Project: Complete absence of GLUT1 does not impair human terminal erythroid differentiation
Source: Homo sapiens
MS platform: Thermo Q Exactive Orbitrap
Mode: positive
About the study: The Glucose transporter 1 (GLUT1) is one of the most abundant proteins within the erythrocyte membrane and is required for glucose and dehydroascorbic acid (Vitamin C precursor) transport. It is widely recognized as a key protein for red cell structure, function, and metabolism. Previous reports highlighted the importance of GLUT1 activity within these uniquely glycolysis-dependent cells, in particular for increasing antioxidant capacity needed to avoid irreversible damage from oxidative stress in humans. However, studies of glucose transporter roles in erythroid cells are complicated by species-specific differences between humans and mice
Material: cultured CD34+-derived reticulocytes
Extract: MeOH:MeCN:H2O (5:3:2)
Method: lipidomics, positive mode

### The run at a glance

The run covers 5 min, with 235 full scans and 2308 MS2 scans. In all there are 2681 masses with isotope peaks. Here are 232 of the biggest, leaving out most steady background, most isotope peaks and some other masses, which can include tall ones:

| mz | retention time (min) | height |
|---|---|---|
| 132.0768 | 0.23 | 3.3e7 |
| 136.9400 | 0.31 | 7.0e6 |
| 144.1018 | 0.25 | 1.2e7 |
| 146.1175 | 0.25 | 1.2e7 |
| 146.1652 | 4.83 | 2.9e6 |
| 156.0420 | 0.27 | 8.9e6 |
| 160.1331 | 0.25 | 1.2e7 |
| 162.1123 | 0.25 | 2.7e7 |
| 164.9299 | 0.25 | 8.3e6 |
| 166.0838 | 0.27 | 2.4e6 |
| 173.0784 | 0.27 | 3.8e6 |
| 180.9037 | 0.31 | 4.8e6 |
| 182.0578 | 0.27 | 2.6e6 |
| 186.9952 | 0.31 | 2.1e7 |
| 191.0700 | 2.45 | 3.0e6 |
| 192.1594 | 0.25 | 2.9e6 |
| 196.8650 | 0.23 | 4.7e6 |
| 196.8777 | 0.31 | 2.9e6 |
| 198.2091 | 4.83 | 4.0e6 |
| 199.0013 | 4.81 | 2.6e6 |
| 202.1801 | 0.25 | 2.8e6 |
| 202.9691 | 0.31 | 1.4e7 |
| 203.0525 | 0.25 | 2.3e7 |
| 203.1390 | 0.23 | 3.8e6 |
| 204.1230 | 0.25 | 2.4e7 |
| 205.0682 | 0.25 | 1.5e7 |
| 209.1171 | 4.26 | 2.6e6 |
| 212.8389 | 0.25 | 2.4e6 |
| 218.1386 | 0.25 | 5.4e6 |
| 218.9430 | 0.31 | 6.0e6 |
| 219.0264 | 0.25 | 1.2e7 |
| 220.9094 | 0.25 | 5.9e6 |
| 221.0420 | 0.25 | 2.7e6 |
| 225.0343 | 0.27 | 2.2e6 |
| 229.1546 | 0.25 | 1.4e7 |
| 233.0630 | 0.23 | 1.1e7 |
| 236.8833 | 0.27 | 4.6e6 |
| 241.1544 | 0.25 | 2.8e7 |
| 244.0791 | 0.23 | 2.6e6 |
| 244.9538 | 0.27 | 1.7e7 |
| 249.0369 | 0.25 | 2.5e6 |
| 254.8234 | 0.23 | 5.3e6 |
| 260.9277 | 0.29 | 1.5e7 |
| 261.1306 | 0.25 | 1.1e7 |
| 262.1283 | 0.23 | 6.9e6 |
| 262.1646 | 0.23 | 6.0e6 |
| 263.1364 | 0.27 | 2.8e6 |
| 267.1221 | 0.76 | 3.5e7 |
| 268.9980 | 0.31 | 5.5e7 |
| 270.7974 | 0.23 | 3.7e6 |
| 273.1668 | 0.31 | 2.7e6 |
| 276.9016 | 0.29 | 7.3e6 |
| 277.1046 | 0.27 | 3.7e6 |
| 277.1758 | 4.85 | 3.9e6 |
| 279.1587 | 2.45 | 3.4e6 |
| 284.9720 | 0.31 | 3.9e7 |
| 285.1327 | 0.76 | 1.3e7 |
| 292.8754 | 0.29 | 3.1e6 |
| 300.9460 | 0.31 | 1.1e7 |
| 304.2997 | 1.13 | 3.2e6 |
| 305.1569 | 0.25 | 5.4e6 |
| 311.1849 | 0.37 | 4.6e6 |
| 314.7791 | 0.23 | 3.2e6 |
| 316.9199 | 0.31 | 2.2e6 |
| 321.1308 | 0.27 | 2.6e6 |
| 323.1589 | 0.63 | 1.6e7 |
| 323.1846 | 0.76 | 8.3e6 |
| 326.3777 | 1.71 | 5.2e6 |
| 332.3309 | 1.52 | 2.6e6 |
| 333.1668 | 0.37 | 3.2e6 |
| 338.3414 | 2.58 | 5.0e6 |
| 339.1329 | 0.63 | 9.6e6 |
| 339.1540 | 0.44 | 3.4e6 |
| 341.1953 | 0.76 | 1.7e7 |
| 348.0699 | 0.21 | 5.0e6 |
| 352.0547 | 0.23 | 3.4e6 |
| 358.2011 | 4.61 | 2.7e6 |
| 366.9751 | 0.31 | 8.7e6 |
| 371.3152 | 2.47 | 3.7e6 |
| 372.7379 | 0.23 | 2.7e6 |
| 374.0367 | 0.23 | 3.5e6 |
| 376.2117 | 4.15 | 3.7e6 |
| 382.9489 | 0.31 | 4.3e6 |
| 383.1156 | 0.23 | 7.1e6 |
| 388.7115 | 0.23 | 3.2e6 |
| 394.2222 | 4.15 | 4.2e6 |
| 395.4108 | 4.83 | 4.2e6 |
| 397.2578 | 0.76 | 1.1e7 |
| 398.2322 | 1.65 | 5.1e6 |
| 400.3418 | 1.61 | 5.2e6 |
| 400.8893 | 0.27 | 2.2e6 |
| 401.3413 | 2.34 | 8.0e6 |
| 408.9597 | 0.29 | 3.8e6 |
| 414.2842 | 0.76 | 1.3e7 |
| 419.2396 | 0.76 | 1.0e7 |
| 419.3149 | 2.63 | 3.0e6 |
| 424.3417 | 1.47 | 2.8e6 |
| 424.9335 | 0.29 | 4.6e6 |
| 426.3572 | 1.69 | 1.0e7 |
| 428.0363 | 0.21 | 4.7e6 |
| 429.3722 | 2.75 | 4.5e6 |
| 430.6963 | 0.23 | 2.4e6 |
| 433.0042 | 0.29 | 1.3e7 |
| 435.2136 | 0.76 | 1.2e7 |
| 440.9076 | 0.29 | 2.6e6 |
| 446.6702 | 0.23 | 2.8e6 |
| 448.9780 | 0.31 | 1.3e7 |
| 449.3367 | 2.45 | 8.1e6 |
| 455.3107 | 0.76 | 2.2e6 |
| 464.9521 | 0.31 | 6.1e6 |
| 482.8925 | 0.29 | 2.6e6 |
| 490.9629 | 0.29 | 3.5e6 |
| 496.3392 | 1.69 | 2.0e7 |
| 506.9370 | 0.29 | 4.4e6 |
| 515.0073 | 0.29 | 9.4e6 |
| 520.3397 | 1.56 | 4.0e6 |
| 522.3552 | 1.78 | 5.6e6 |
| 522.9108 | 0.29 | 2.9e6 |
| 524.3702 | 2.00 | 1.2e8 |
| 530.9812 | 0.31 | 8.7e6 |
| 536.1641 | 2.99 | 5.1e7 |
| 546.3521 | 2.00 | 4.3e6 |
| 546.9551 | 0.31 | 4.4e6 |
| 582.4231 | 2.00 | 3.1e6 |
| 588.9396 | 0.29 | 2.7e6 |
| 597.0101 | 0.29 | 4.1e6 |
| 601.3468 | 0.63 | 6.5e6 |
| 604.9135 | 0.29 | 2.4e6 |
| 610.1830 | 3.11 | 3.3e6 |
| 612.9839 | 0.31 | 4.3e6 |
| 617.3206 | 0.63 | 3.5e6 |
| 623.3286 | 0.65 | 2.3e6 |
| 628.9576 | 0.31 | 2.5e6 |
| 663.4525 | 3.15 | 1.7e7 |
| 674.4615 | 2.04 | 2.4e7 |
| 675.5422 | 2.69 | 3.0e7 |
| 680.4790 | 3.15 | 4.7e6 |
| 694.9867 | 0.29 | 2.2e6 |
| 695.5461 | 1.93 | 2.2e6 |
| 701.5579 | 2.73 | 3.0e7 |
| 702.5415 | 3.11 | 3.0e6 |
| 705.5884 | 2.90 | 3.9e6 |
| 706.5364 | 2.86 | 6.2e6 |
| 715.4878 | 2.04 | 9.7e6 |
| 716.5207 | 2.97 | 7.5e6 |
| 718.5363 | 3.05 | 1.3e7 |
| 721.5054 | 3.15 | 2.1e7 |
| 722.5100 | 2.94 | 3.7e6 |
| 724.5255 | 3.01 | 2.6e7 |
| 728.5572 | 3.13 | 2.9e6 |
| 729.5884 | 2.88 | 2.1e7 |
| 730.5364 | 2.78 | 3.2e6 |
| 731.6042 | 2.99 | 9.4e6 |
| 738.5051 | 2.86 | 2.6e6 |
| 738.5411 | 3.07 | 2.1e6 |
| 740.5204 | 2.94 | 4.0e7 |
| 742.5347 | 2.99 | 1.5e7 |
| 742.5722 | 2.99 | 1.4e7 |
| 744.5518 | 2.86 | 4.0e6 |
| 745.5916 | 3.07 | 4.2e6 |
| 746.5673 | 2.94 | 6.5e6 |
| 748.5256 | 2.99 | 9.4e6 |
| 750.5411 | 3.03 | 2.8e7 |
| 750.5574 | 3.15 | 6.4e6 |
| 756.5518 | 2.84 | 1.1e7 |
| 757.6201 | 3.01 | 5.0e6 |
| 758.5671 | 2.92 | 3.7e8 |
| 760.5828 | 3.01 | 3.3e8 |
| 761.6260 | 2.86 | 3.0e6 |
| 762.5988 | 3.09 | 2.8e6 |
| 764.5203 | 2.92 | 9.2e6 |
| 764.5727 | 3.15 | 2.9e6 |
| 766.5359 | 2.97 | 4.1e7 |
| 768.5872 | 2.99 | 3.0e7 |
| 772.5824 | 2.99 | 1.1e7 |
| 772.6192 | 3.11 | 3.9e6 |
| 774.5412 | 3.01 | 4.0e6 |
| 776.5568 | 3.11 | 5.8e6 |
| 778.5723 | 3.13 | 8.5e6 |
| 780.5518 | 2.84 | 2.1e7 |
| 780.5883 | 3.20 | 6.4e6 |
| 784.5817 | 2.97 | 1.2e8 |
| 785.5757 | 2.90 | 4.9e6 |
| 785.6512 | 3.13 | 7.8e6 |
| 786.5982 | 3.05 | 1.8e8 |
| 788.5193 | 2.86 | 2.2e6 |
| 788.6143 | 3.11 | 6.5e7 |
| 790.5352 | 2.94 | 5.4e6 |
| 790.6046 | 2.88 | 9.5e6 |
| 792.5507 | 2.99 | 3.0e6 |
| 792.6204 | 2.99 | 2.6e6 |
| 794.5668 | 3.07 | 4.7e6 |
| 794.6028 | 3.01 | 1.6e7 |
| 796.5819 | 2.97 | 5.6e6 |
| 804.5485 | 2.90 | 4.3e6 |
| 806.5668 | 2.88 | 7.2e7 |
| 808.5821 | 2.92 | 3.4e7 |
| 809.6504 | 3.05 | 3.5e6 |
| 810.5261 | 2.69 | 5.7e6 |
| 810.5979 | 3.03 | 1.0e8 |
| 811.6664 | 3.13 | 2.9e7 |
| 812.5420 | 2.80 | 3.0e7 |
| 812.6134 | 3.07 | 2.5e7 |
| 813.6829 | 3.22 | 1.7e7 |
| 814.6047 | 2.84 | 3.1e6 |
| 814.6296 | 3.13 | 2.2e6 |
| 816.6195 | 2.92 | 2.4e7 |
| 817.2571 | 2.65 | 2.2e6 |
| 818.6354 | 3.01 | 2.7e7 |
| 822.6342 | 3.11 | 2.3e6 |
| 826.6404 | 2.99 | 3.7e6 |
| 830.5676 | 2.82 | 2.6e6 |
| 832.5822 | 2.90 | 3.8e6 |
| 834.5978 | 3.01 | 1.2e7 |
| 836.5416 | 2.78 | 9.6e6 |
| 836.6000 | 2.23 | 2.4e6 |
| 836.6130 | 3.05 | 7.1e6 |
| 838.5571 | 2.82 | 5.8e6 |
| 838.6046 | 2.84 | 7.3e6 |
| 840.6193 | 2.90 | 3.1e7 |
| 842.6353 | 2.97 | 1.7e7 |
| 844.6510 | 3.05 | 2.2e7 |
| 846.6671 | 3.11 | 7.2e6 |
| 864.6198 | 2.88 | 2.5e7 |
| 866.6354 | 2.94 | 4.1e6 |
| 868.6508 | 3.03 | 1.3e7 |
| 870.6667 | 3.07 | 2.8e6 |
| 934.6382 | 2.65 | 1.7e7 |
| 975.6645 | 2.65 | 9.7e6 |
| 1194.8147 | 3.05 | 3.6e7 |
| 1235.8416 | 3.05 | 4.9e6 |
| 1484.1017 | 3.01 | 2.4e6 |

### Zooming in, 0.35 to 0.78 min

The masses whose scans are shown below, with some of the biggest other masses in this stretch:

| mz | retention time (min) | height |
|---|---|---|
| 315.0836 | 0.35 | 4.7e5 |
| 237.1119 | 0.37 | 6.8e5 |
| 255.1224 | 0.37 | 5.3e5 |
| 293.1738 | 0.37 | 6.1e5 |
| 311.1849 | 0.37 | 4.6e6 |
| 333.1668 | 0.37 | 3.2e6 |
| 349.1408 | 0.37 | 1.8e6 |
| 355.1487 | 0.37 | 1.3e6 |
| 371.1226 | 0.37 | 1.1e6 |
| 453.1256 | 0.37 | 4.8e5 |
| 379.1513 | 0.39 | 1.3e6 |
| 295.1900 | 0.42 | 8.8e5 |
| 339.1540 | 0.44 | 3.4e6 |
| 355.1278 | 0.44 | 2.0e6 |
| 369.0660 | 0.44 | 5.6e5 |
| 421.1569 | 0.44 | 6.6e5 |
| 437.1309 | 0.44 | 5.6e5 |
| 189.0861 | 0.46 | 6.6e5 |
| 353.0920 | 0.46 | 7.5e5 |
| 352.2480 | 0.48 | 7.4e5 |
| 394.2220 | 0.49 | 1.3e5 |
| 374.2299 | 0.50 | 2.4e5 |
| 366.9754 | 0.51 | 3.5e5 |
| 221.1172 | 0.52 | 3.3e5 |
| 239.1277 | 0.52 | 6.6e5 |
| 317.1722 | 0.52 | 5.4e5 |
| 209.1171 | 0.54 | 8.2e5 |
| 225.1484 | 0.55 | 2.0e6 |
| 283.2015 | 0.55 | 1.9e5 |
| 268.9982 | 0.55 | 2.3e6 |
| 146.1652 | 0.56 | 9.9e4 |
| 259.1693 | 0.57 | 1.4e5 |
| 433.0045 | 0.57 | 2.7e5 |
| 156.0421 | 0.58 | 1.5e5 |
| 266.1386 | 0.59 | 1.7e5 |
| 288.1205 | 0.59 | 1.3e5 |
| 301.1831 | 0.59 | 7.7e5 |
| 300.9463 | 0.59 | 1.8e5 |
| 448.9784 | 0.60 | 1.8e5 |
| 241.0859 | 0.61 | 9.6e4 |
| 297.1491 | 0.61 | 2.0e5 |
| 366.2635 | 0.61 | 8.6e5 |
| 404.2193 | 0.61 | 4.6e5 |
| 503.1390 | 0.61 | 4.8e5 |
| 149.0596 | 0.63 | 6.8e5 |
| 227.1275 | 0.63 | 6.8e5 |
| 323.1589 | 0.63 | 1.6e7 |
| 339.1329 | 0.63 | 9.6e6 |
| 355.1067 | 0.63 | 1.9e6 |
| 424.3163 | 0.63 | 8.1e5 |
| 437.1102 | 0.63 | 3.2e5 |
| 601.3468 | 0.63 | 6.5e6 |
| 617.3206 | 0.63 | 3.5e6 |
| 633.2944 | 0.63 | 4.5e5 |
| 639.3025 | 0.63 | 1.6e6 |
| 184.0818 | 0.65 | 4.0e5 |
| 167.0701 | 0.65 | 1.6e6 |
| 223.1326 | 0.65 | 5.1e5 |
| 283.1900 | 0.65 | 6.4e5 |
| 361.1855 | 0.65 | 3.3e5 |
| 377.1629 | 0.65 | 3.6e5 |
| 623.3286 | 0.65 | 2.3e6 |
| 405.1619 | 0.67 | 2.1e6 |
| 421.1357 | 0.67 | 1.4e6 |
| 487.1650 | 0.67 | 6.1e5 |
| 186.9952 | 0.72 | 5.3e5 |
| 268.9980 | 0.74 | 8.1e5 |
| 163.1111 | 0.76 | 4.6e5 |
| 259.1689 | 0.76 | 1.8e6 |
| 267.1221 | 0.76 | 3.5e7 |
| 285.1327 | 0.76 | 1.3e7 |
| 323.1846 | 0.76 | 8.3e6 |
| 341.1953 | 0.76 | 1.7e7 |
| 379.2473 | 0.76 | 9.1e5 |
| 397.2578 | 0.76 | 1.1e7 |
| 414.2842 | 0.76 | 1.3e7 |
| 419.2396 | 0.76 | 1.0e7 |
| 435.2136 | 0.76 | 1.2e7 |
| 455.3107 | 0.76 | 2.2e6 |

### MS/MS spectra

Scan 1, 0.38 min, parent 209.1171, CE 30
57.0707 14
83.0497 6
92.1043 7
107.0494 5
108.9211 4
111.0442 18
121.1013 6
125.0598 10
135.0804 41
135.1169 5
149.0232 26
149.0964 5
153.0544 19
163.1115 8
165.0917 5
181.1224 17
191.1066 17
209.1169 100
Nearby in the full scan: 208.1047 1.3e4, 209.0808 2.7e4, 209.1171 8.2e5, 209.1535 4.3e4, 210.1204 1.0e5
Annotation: Ion formula C12H17O3+; adduct and structure open.
Annotated peaks:
  209.1169 = C12H17O3+ precursor
  191.1066 = C12H15O2+
  181.1224 = C11H17O2+
  165.0917 = C10H13O2+
  163.1115 = C11H15O+
  153.0544 = C8H9O3+
  149.0964 = C10H13O+
  135.1169 = C10H15+
  135.0804 = C9H11O+
  125.0598 = C7H9O2+
  121.1013 = C9H13+
  111.0442 = C6H7O2+
  107.0494 = C7H7O+
  83.0497 = C5H7O+
  57.0707 = C4H9+

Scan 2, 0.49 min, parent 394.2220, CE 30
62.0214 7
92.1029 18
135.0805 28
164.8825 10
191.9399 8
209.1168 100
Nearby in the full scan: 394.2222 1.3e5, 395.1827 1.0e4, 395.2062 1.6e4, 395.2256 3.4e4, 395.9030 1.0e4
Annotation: Ion formula C21H32NO6+; adduct and structure open. This scan alone may not settle the call.

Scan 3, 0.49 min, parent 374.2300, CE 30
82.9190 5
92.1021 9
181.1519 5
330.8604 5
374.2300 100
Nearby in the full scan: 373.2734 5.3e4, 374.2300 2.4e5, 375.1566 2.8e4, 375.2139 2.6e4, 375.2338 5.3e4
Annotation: Ion formula C20H33NNaO4+; adduct and structure open. This ion alone may not settle the call.

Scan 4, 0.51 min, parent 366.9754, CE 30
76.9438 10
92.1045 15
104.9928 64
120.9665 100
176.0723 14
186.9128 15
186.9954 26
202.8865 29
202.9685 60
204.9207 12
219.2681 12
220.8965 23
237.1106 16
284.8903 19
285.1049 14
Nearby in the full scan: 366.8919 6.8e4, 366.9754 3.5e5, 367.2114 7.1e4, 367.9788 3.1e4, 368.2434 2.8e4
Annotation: Probably not a sample metabolite as such: salt cluster ion, C6H12O10PNa4+.

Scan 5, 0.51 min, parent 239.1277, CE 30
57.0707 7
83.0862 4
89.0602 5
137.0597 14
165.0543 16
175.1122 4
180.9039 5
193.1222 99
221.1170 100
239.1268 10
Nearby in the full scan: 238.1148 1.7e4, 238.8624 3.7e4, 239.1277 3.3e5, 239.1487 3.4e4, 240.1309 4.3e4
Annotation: Likely formula C13H18O4 ([M+H]+, ion C13H19O4+).
Annotated peaks:
  239.1268 = C13H19O4+ precursor
  221.1170 = C13H17O3+
  193.1222 = C12H17O2+
  175.1122 = C12H15O+
  165.0543 = C9H9O3+
  137.0597 = C8H9O2+
  89.0602 = C4H9O2+
  83.0862 = C6H11+
  57.0707 = C4H9+

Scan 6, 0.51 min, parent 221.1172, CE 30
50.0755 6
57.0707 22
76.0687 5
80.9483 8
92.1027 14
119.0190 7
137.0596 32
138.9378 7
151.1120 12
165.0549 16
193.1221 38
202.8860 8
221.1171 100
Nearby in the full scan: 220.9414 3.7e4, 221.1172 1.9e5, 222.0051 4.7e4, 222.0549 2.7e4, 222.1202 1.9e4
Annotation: Appears at about the same time as scan 5, and the two masses fit one molecule, C13H18O4, as [M+H]+ there and [M+H-H2O]+ here. So this ion is probably C13H17O3+.
Annotated peaks:
  221.1171 = C13H17O3+ precursor
  193.1221 = C12H17O2+
  165.0549 = C9H9O3+
  151.1120 = C10H15O+
  137.0596 = C8H9O2+
  57.0707 = C4H9+

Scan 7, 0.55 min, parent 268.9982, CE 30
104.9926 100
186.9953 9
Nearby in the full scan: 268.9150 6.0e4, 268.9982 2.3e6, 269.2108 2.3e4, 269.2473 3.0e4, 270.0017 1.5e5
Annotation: Probably not a sample metabolite as such: salt cluster ion, C6H9O6Na4+.

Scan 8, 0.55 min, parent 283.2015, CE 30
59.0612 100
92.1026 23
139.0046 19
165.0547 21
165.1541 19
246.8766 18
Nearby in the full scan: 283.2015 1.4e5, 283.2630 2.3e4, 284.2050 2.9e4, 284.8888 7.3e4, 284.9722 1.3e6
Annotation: Ranked ion formulas (unconfirmed): C15H27N2O3+ 0.17. The spectrum may be mixed.

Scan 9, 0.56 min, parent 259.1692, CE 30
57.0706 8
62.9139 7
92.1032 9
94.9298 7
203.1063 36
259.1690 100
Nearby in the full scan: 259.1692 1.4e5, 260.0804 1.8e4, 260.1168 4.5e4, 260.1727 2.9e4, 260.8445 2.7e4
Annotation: Tentative composition C17H23O2+.
Annotated peaks:
  259.1690 = C17H23O2+ precursor
  203.1063 = C13H15O2+
  57.0706 = C4H9+

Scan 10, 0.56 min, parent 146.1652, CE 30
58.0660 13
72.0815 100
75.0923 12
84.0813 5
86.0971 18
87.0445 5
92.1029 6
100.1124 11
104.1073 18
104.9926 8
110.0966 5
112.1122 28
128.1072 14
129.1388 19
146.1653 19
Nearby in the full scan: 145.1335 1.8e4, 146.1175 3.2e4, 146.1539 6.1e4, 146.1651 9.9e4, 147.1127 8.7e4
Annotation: Tentatively spermidine, NCCCCNCCCN (C7H19N3, [M+H]+). Class: Organonitrogen compounds. The spectrum may be mixed.
Annotated peaks:
  146.1653 = C7H20N3+ precursor
  129.1388 = C7H17N2+
  100.1124 = C6H14N+
  86.0971 = C5H12N+
  75.0923 = C3H11N2+
  72.0815 = C4H10N+
  58.0660 = C3H8N+
Possible structures for C7H19N3 [M+H]+ (probability):
  spermidine, NCCCCNCCCN (59%)
  none of these (41%)

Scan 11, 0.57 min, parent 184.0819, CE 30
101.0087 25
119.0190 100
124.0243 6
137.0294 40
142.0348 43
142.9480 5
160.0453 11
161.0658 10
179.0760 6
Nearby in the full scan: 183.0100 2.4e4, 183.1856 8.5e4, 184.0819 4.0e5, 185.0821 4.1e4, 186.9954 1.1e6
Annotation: Probably not a sample metabolite as such: magnesium adduct ion, MgC7H14NO3+.

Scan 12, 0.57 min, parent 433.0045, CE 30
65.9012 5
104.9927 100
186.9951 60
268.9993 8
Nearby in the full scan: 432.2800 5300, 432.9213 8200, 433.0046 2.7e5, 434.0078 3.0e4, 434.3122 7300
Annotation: Probably not a sample metabolite as such: salt cluster ion, C10H15O10Na6+.

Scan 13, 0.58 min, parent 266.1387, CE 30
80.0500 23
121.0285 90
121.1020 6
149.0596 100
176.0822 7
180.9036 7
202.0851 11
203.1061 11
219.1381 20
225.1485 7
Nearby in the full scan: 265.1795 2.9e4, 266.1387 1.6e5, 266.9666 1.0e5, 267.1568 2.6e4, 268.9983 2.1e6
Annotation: Ion formula C14H20NO4+; adduct and structure open.
Annotated peaks:
  149.0596 = C9H9O2+
  121.1020 = C9H13+
  121.0285 = C7H5O2+
  80.0500 = C5H6N+

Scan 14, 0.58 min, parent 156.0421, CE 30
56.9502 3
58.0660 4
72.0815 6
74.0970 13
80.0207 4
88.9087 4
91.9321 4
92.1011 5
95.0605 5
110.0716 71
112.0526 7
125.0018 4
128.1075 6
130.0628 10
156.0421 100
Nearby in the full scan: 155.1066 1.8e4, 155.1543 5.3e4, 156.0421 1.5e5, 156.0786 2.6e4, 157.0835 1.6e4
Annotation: Tentative composition C3H11NO4P+. This spectrum alone may not be enough to confirm it.

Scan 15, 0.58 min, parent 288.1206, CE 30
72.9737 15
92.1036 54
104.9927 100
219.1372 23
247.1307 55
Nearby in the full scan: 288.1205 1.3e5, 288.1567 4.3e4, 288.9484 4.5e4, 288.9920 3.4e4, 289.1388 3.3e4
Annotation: Ion formula C14H19NNaO4+; adduct and structure open. This ion alone may not settle the call. Much of the strong signal is not assigned to this ion.

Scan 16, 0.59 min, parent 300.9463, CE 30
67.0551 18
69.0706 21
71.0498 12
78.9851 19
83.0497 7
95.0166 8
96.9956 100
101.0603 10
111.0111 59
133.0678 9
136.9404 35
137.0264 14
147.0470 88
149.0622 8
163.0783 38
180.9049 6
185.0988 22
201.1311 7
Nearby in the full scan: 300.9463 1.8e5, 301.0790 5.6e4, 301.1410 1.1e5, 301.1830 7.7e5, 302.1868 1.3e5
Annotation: Probably not a sample metabolite as such: salt cluster ion, C6H9O6Na2K2+. This scan alone may not settle the call. The spectrum may be mixed.

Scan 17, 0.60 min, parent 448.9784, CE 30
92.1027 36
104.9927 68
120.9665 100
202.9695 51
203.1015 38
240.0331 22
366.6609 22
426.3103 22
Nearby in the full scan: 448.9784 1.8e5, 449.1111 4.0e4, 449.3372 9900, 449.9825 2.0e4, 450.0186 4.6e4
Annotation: Reads as inorganic or metal-containing ion.

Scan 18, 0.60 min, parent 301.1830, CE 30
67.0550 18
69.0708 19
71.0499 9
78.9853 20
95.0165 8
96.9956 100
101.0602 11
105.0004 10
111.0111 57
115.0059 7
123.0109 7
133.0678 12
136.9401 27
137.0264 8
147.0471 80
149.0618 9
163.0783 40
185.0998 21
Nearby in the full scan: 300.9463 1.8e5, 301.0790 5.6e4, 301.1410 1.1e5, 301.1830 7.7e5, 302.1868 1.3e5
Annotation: No annotation.

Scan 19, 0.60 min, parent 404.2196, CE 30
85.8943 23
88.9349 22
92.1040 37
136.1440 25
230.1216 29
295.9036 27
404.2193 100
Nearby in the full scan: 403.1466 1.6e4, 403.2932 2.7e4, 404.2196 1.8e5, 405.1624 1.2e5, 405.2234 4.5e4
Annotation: Ion formula C21H35KNO4+; adduct and structure open. This ion alone may not settle the call. Much of the strong signal is not assigned to this ion.

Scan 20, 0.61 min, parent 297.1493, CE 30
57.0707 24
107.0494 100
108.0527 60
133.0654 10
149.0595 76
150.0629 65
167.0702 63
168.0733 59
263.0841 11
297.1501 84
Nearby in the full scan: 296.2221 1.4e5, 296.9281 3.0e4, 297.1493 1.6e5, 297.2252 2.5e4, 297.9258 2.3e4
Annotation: No annotation.

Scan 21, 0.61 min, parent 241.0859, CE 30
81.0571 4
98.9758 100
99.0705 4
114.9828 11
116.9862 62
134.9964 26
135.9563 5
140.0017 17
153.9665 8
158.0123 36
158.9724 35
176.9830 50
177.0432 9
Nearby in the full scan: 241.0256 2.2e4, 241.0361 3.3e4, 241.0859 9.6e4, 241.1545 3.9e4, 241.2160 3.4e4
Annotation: Probably not a sample metabolite as such: calcium adduct ion, CaC9H17N2O3+. The spectrum may be mixed.

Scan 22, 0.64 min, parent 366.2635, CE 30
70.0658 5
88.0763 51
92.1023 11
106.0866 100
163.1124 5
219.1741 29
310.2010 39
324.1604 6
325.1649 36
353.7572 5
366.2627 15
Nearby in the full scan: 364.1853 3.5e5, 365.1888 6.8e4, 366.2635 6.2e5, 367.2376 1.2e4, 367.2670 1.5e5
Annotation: Tentatively CC(C)(C)c1cc(CCC(=O)N(CCO)CCO)cc(C(C)(C)C)c1O (C21H35NO4, [M+H]+). Class: Benzene and substituted derivatives.
Annotated peaks:
  366.2627 = C21H36NO4+ precursor
  310.2010 = C17H28NO4+
  219.1741 = C15H23O+
  163.1124 = C11H15O+
  106.0866 = C4H12NO2+
  88.0763 = C4H10NO+
  70.0658 = C4H8N+
Possible structures for C21H35NO4 [M+H]+ (probability):
  CC(C)(C)c1cc(CCC(=O)N(CCO)CCO)cc(C(C)(C)C)c1O (57%)
  none of these (43%)

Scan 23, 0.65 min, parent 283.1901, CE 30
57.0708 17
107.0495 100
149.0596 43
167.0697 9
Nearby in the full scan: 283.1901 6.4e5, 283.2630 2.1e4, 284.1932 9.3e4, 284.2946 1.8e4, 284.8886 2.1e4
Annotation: Ranked ion formulas (unconfirmed): C16H27O4+ 0.76. Top candidate: [M+H]+ of C16H26O4. If C16H27O4+: peaks explained: 149.0596 C9H9O2+, 107.0495 C7H7O+, 57.0708 C4H9+.

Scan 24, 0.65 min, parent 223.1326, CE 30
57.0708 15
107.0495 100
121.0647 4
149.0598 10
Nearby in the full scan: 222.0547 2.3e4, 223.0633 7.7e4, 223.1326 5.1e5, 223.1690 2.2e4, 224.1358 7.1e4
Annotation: Likely formula C13H18O3 ([M+H]+, ion C13H19O3+).
Annotated peaks:
  149.0598 = C9H9O2+
  121.0647 = C8H9O+
  107.0495 = C7H7O+
  57.0708 = C4H9+
Possible structures for C13H18O3 [M+H]+ (probability):
  2-methylpropyl 3-(4-hydroxyphenyl)propanoate, CC(C)COC(=O)CCc1ccc(O)cc1 (19%)
  none of these (81%)

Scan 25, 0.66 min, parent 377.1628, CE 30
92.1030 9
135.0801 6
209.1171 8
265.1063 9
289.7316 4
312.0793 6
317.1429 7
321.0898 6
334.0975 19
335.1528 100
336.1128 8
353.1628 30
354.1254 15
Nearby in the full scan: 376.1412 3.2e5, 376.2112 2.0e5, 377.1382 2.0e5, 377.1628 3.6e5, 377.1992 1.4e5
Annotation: Neutral losses: C2H2O to 335.1528. Ranked ion formulas (unconfirmed): C17H29O7S+ 0.19. The spectrum may be mixed.

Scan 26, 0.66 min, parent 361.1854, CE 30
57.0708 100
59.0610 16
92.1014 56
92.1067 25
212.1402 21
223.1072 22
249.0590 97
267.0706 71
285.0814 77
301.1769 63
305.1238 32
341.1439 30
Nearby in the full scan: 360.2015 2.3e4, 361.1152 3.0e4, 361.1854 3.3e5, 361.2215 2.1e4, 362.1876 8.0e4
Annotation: Neutral losses: C4H8 to 305.1238.

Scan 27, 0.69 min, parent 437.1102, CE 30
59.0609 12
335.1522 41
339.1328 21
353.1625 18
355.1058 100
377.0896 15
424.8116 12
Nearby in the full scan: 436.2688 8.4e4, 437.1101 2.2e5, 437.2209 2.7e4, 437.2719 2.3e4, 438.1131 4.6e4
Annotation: Neutral losses: C2H4O2 to 377.0896.

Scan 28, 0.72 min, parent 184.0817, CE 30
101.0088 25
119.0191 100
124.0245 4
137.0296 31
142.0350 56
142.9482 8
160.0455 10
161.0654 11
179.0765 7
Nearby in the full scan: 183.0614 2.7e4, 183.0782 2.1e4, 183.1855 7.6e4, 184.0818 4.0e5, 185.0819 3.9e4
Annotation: Probably not a sample metabolite as such: magnesium adduct ion, MgC7H14NO3+.

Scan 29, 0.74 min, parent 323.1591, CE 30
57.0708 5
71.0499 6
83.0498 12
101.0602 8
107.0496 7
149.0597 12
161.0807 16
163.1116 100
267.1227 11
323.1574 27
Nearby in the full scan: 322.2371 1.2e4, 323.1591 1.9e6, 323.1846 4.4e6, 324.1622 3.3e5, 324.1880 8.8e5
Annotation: Unassigned. The spectrum may be mixed.

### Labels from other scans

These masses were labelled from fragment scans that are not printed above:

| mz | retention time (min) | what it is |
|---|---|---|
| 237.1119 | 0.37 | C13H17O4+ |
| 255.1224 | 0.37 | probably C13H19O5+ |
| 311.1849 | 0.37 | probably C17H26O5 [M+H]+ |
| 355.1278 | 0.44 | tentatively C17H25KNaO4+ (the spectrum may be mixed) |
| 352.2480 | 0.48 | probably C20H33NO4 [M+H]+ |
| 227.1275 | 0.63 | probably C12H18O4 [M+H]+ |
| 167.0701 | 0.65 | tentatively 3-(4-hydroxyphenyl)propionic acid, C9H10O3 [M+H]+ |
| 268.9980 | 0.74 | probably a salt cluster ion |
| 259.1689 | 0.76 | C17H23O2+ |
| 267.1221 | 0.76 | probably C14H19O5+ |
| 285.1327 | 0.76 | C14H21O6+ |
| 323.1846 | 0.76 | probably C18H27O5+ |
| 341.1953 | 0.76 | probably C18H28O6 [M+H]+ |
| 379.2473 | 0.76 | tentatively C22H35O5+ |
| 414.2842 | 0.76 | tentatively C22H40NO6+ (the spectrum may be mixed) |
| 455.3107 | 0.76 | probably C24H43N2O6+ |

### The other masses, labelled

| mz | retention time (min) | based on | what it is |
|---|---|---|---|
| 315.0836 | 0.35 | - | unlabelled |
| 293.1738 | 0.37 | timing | probably [M+H-H2O]+ of the molecule that gives 311.1849 (C17H26O5) |
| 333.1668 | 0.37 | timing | probably [M+Na]+ of the molecule that gives 311.1849 (C17H26O5) |
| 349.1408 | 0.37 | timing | probably [M+K]+ of the molecule that gives 311.1849 (C17H26O5) |
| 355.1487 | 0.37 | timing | probably [M+2Na-H]+ of the molecule that gives 311.1849 (C17H26O5) |
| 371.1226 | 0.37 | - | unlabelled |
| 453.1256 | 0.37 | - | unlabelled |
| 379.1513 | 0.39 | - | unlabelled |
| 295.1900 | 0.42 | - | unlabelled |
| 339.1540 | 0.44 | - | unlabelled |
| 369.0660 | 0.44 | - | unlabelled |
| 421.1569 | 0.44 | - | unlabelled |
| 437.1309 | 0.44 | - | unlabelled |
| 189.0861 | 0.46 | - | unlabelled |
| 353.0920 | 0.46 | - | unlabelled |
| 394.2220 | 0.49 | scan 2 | probably C21H32NO6+ |
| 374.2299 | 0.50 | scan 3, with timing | probably [M+Na]+ of the molecule that gives 352.2480 (C20H33NO4) |
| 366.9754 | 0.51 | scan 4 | probably a salt cluster ion |
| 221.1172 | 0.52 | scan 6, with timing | probably [M+H-H2O]+ of the molecule that gives 239.1277 (C13H18O4) |
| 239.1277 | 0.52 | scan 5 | probably C13H18O4 [M+H]+ |
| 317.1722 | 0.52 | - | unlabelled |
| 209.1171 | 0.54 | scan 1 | C12H17O3+ |
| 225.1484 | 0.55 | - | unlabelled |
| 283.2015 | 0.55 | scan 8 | unlabelled |
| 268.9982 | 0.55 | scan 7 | probably a salt cluster ion |
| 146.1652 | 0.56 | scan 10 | tentatively spermidine, C7H19N3 [M+H]+ (the spectrum may be mixed) |
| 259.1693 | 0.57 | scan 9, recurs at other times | tentatively C17H23O2+ (perhaps background, or a peak's tail) |
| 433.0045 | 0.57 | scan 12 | probably a salt cluster ion |
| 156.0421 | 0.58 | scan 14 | tentatively C3H11NO4P+ |
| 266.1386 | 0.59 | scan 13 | C14H20NO4+ |
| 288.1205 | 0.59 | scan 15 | probably C14H19NNaO4+ (the spectrum may be mixed) |
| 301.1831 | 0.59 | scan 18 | unlabelled |
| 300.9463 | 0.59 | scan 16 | probably a salt cluster ion |
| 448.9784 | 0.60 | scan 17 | probably an inorganic or metal-containing ion |
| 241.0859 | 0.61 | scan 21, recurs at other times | probably a calcium adduct ion (perhaps background, or a peak's tail) |
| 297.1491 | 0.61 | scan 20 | unlabelled |
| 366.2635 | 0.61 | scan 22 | tentatively CC(C)(C)c1cc(CCC(=O)N(CCO)CCO)cc(C(C)(C)C)c1O, C21H35NO4 [M+H]+ |
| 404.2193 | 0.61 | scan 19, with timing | probably [M+K]+ of the molecule that gives 366.2635 (C21H35NO4) |
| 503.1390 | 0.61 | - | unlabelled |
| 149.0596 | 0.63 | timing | probably an in-source fragment of the molecule that gives 223.1326 (C13H18O3) |
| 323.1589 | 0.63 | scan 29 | unlabelled |
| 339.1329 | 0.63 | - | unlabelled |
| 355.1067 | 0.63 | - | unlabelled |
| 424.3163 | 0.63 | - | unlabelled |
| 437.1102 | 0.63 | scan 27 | unlabelled |
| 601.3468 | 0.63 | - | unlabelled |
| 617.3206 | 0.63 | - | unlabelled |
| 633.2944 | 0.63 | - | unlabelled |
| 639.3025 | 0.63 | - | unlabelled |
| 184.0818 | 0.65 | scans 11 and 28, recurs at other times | probably a magnesium adduct ion (perhaps background, or a peak's tail) |
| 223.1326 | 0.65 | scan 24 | probably C13H18O3 [M+H]+ |
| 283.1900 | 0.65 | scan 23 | unlabelled |
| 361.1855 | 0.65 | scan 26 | unlabelled |
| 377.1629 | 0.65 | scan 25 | unlabelled |
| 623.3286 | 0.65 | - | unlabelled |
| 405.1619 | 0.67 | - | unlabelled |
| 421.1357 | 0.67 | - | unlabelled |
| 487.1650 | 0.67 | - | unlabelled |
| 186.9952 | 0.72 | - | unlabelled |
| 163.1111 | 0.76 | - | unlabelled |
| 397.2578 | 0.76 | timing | probably [M+H]+ of the molecule that gives 414.2842 (tentatively C22H36O6) |
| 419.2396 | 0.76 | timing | probably [M+Na]+ of the molecule that gives 414.2842 (tentatively C22H36O6) |
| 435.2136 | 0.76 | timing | probably [M+K]+ of the molecule that gives 414.2842 (tentatively C22H36O6) |

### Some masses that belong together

- At 0.37 min, 5 masses probably come from one molecule, C17H26O5: 311.1849 [M+H]+, 333.1668 [M+Na]+, 349.1408 [M+K]+, 293.1738 [M+H-H2O]+ and 355.1487 [M+2Na-H]+.
- At 0.48 min, 2 masses probably come from one molecule, C20H33NO4: 352.2480 [M+H]+ and 374.2299 [M+Na]+.
- At 0.52 min, 2 masses probably come from one molecule, C13H18O4: 239.1277 [M+H]+ and 221.1172 [M+H-H2O]+.
- At 0.61 min, 2 masses probably come from one molecule, tentatively CC(C)(C)c1cc(CCC(=O)N(CCO)CCO)cc(C(C)(C)C)c1O (C21H35NO4): 366.2635 [M+H]+ and 404.2193 [M+K]+.
- At 0.65 min, 2 masses probably come from one molecule, C13H18O3: 223.1326 [M+H]+ and 149.0596 fragment.
- At 0.76 min, 4 masses probably come from one molecule, C22H36O6: 414.2842 [M+NH4]+, 397.2578 [M+H]+, 419.2396 [M+Na]+ and 435.2136 [M+K]+.